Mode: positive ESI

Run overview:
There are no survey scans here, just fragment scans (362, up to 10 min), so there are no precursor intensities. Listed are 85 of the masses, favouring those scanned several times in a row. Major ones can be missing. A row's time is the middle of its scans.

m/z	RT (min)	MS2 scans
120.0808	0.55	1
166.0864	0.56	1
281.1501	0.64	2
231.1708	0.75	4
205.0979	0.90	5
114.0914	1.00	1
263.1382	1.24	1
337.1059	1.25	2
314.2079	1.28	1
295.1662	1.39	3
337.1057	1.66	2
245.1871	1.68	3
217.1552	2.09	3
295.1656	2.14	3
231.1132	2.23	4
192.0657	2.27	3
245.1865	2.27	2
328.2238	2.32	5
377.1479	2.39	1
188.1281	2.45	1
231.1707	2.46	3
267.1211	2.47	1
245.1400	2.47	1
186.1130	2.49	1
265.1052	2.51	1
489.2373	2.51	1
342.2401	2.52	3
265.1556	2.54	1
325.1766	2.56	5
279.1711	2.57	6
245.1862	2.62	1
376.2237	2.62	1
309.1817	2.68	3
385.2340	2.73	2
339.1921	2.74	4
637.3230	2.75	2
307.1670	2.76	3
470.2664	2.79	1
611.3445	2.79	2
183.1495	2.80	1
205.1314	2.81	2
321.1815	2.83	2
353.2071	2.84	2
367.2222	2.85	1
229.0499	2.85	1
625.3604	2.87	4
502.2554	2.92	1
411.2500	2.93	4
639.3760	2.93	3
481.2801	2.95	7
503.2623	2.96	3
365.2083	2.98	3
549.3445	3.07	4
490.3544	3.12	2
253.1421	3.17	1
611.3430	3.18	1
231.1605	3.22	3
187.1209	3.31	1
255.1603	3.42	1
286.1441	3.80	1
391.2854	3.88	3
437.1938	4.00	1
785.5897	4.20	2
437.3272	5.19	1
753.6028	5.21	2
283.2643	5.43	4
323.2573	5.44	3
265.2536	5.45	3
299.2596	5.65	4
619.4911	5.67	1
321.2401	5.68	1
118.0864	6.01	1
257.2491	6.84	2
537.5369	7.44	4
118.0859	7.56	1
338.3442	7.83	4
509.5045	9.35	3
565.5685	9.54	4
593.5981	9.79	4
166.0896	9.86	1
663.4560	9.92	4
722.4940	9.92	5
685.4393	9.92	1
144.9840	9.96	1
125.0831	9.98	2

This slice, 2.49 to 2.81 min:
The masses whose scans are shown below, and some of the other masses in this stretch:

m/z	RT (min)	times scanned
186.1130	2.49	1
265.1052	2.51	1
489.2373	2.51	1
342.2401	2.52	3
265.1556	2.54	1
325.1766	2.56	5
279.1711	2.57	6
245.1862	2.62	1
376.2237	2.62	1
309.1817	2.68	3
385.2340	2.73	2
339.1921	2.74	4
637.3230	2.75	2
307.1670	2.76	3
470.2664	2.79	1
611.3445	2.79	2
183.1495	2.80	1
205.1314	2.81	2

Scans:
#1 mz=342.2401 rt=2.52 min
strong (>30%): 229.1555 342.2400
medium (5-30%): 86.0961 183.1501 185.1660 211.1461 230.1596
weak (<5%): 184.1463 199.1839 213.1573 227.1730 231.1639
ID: Ion C17H32N3O4+, likely [M+H]+ of C17H31N3O4; structure open. This scan alone may not settle the call.
Fragment ions: m/z 86.0961 C5H12N+ | m/z 183.1501 C10H19N2O+ | m/z 229.1555 C11H21N2O3+ | m/z 342.2400 precursor

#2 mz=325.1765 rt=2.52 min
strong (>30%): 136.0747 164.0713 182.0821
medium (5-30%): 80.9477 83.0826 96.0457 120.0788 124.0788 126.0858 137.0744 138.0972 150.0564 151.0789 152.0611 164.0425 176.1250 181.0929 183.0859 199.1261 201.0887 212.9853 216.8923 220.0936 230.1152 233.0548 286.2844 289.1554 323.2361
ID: Best ion formula, uncertain: C16H25N2O5+.
Candidates for C16H24N2O5 [M+H]+, with the chance of each: CCOC(=O)C=CC(CC1CCNC1=O)NC(=O)CCC(C)=O 16% | O=C(NCCCCCCO)On1c(O)c2c(c1O)C1CCC2C1 4% | not listed 80%
Fragment ions: m/z 136.0747 C8H10NO+ | m/z 164.0713 C9H10NO2+ | m/z 182.0821 C9H12NO3+ | m/z 289.1554 C16H21N2O3+ (loss of 2 H2O)

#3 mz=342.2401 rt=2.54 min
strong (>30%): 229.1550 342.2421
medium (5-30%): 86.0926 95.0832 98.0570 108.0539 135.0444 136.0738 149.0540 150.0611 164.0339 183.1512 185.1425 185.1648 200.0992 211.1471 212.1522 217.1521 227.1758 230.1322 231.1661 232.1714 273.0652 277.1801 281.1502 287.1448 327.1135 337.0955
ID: Tentatively diprotin A, CCC(C)C(N)C(=O)N1CCCC1C(=O)NC(C(=O)O)C(C)CC or a related isomer (C17H31N3O4, [M+H]+). Class: Carboxylic acids and derivatives.
Candidates for C17H31N3O4 [M+H]+, with the chance of each: diprotin A, CCC(C)C(N)C(=O)N1CCCC1C(=O)NC(C(=O)O)C(C)CC 41% | Ile-Pro-Leu, CCC(C)C(N)C(=O)N1CCCC1C(=O)NC(CC(C)C)C(=O)O 4% | CCC(C)C(N)C(=O)N1CCCC1C(=O)NC(C(=O)OC)C(C)C (in silico) 3% | Leu-Pro-Ile, CCC(C)C(NC(=O)C1CCCN1C(=O)C(N)CC(C)C)C(=O)O 3% | not listed 49%
Fragment ions: m/z 135.0444 C8H7O2+ | m/z 164.0339 C8H6NO3+ | m/z 185.1648 C10H21N2O+ | m/z 211.1471 C16H19+ | m/z 227.1758 C12H23N2O2+ | m/z 229.1550 C11H21N2O3+ | m/z 342.2421 precursor

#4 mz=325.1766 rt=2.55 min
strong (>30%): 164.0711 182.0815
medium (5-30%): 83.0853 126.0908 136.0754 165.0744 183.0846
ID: Best ion formula, uncertain: C16H25N2O5+. This scan alone may not settle the call.
Fragment ions: m/z 83.0853 C6H11+ | m/z 126.0908 C7H12NO+ | m/z 136.0754 C8H10NO+ | m/z 164.0711 C9H10NO2+ | m/z 182.0815 C9H12NO3+

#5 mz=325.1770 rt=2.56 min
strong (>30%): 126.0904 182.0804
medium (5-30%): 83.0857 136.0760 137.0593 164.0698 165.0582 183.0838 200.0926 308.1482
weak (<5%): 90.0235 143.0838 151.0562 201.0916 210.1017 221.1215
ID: Best ion formula, uncertain: C16H25N2O5+.
Fragment ions: m/z 83.0857 C6H11+ | m/z 126.0904 C7H12NO+ | m/z 136.0760 C8H10NO+ | m/z 137.0593 C8H9O2+ | m/z 164.0698 C9H10NO2+ | m/z 182.0804 C9H12NO3+ | m/z 200.0926 C9H14NO4+ | m/z 308.1482 C16H22NO5+ (loss of NH3)

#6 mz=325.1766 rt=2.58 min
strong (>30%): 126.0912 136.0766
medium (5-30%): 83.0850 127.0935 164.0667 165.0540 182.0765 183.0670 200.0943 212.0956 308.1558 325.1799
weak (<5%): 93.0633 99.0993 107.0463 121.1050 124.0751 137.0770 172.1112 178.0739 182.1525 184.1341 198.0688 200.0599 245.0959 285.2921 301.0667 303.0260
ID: Best ion formula, uncertain: C16H25N2O5+.
Fragment ions: m/z 83.0850 C6H11+ | m/z 126.0912 C7H12NO+ | m/z 136.0766 C8H10NO+ | m/z 165.0540 C9H9O3+

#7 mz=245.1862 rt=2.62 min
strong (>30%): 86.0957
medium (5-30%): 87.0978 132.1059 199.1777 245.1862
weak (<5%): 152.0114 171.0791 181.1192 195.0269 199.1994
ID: Ion C12H25N2O3+, likely [M+H]+ of C12H24N2O3; structure open. Class: Carboxylic acids and derivatives. This scan alone may not settle the call.
Candidates for C12H24N2O3 [M+H]+, with the chance of each: Leucylleucine, CC(C)CC(N)C(=O)NC(CC(C)C)C(=O)O 10% | H-Leu-Ile-OH, CCC(C)C(NC(=O)C(N)CC(C)C)C(=O)O 7% | H-Ile-Leu-OH, CCC(C)C(N)C(=O)NC(CC(C)C)C(=O)O 4% | not listed 79%
Fragment ions: m/z 86.0957 C5H12N+ | m/z 245.1862 precursor

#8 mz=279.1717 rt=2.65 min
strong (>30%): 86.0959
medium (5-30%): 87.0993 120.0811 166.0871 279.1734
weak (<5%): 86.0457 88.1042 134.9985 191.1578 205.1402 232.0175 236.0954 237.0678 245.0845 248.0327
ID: Tentatively H-Ile-Phe, CCC(C)C(N)C(=O)NC(Cc1ccccc1)C(=O)O or a related isomer (C15H22N2O3, [M+H]+). This scan alone may not settle the call.
Candidates for C15H22N2O3 [M+H]+, with the chance of each: H-Ile-Phe, CCC(C)C(N)C(=O)NC(Cc1ccccc1)C(=O)O 42% | H-Leu-Phe-OH, CC(C)CC(N)C(=O)NC(Cc1ccccc1)C(=O)O 8% | not listed 50%
Fragment ions: m/z 86.0959 C5H12N+ | m/z 120.0811 C8H10N+ | m/z 166.0871 C9H12NO2+

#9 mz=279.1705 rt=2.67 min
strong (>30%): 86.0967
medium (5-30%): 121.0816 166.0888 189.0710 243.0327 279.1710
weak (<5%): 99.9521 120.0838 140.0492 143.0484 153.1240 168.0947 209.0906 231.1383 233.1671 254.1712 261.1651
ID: Likely H-Ile-Phe, CCC(C)C(N)C(=O)NC(Cc1ccccc1)C(=O)O or a close isomer (C15H22N2O3, [M+H]+). Class: Carboxylic acids and derivatives.
Candidates for C15H22N2O3 [M+H]+, with the chance of each: H-Ile-Phe, CCC(C)C(N)C(=O)NC(Cc1ccccc1)C(=O)O 34% | H-Leu-Phe-OH, CC(C)CC(N)C(=O)NC(Cc1ccccc1)C(=O)O 22% | not listed 44%
Fragment ions: m/z 86.0967 C5H12N+ | m/z 140.0492 C10H6N+ | m/z 143.0484 C10H7O+ | m/z 209.0906 C10H13N2O3+ (loss of C5H10) | m/z 279.1710 precursor

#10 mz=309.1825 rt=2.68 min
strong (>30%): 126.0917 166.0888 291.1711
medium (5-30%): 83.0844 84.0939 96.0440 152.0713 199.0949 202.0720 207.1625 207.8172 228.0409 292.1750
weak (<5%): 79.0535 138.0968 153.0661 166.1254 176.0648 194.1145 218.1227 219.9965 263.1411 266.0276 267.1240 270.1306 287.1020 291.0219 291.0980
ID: Ion C16H25N2O4+, likely [M+H]+ of C16H24N2O4; structure open. This scan alone may not settle the call.
Fragment ions: m/z 79.0535 C6H7+ | m/z 83.0844 C6H11+ | m/z 96.0440 C5H6NO+ | m/z 126.0917 C7H12NO+ | m/z 152.0713 C8H10NO2+ | m/z 153.0661 C7H9N2O2+ | m/z 199.0949 C10H15O4+ | m/z 291.1711 C16H23N2O3+ (loss of H2O)

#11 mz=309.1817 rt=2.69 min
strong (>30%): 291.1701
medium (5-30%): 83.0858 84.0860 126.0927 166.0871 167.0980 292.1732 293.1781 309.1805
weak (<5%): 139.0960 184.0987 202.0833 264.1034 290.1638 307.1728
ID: Ion C16H25N2O4+, likely [M+H]+ of C16H24N2O4; structure open. This scan alone may not settle the call.
Fragment ions: m/z 83.0858 C6H11+ | m/z 166.0871 C9H12NO2+ | m/z 291.1701 C16H23N2O3+ (loss of H2O) | m/z 309.1805 precursor

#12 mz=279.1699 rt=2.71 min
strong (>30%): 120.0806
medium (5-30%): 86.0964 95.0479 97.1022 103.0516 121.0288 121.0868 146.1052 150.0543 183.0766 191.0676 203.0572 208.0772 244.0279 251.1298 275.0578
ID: Ion C15H23N2O3+, likely [M+H]+ of C15H22N2O3; structure open. Class: Carboxylic acids and derivatives.
Candidates for C15H22N2O3 [M+H]+, with the chance of each: H-Phe-Leu-OH, CC(C)CC(NC(=O)C(N)Cc1ccccc1)C(=O)O 10% | Phenylalanylisoleucine, CCC(C)C(NC(=O)C(N)Cc1ccccc1)C(=O)O 7% | not listed 83%
Fragment ions: m/z 86.0964 C5H12N+ | m/z 120.0806 C8H10N+ | m/z 121.0288 C7H5O2+ | m/z 150.0543 C8H8NO2+ | m/z 183.0766 C8H11N2O3+ (loss of C7H12)

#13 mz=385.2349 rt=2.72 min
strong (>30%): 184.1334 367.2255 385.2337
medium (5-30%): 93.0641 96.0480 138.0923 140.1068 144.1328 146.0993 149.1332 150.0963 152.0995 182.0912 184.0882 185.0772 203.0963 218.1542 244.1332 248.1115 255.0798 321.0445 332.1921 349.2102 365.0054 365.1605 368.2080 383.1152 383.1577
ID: Neutral losses: NH3 to 368.2080, H2O to 367.2255. Small ions: 149.1332 C11H17+.

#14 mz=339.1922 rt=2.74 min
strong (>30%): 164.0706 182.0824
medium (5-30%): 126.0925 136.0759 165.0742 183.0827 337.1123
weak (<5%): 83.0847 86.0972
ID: Best ion formula, uncertain: C17H27N2O5+. This scan alone may not settle the call.
Fragment ions: m/z 136.0759 C8H10NO+ | m/z 164.0706 C9H10NO2+ | m/z 182.0824 C12H10N2+•

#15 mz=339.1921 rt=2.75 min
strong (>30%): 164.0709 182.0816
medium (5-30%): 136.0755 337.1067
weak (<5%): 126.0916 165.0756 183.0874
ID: Best ion formula, uncertain: C17H27N2O5+. This scan alone may not settle the call.
Fragment ions: m/z 126.0916 C7H12NO+ | m/z 136.0755 C8H10NO+ | m/z 164.0709 C9H10NO2+ | m/z 182.0816 C9H12NO3+

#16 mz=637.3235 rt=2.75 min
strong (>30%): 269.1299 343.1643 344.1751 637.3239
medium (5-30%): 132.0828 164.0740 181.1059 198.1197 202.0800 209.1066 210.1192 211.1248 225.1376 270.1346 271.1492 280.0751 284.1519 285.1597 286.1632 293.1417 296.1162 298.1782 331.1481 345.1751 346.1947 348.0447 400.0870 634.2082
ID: Best ion formula, uncertain: C34H45N4O8+. This ion alone may not settle the call.
Fragment ions: m/z 181.1059 C7H17O5+ | m/z 209.1066 C14H13N2+ | m/z 225.1376 C15H17N2+ | m/z 269.1299 C16H17N2O2+ | m/z 285.1597 C17H21N2O2+ | m/z 296.1162 C20H14N3+ | m/z 343.1643 C19H23N2O4+ | m/z 344.1751 C22H22N3O+ | m/z 345.1751 C14H25N4O6+ | m/z 346.1947 C15H28N3O6+ | m/z 637.3239 precursor

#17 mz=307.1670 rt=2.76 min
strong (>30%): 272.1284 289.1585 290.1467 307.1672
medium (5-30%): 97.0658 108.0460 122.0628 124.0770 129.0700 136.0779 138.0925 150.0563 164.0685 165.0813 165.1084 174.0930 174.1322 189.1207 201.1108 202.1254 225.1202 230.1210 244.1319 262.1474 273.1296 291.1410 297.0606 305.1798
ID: Best ion formula, uncertain: C16H23N2O4+. This scan alone may not settle the call.

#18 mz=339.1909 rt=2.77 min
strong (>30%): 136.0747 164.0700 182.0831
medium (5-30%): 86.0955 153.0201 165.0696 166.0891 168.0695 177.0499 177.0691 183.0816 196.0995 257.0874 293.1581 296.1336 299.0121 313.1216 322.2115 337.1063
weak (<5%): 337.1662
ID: Best ion formula, uncertain: C17H27N2O5+. This scan alone may not settle the call.
Fragment ions: m/z 86.0955 C5H12N+ | m/z 136.0747 C8H10NO+ | m/z 164.0700 C9H10NO2+ | m/z 165.0696 C13H9+ | m/z 177.0499 C5H9N2O5+ | m/z 177.0691 C14H9+ | m/z 182.0831 C12H10N2+•

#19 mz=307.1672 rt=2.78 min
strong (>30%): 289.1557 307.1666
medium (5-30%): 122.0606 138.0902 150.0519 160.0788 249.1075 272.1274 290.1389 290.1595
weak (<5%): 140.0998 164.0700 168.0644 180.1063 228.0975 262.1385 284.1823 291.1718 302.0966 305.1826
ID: Best ion formula, uncertain: C16H23N2O4+. This scan alone may not settle the call.
Candidates for C16H22N2O4 [M+H]+, with the chance of each: Phthoxazolin B, CC(=CC=CC=CC(O)c1cnco1)C(O)C(C)(C)C(N)=O 11% | 1,4-bis(7-oxoazepan-2-yl)but-2-ene-1,4-dione, O=C1CCCCC(C(=O)C=CC(=O)C2CCCCC(=O)N2)N1 4% | CC(C=CC(N)=O)=CC(C)C(=O)C=CCC1CC(=O)NC1O (in silico) 4% | not listed 81%
Fragment ions: m/z 122.0606 C7H8NO+ | m/z 138.0902 C8H12NO+ | m/z 272.1274 C16H18NO3+ (loss of H2O + NH3) | m/z 289.1557 C16H21N2O3+ (loss of H2O) | m/z 290.1389 C16H20NO4+ (loss of NH3) | m/z 307.1666 precursor

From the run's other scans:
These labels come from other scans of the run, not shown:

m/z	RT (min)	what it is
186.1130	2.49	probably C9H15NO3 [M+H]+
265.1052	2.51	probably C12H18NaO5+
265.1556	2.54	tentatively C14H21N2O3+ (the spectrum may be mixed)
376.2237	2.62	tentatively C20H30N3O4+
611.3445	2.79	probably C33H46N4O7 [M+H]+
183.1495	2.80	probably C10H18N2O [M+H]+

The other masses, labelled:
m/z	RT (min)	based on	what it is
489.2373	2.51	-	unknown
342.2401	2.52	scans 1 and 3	tentatively diprotin A or an isomer, C17H31N3O4 [M+H]+
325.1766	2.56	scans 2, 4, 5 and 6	tentatively C16H25N2O5+
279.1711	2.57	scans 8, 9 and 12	likely H-Ile-Phe or an isomer, C15H22N2O3 [M+H]+
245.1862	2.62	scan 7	probably C12H24N2O3 [M+H]+
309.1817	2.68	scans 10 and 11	probably C16H24N2O4 [M+H]+
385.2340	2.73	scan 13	unknown
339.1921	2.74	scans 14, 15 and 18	tentatively C17H27N2O5+
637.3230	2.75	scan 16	tentatively C34H45N4O8+
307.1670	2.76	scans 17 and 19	tentatively C16H23N2O4+
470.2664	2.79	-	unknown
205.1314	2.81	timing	probably [M+Na]+ of the molecule that gives 183.1495 (C10H18N2O)

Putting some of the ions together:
- At 2.80 min, 2 masses probably come from one molecule, C10H18N2O: 183.1495 [M+H]+ and 205.1314 [M+Na]+.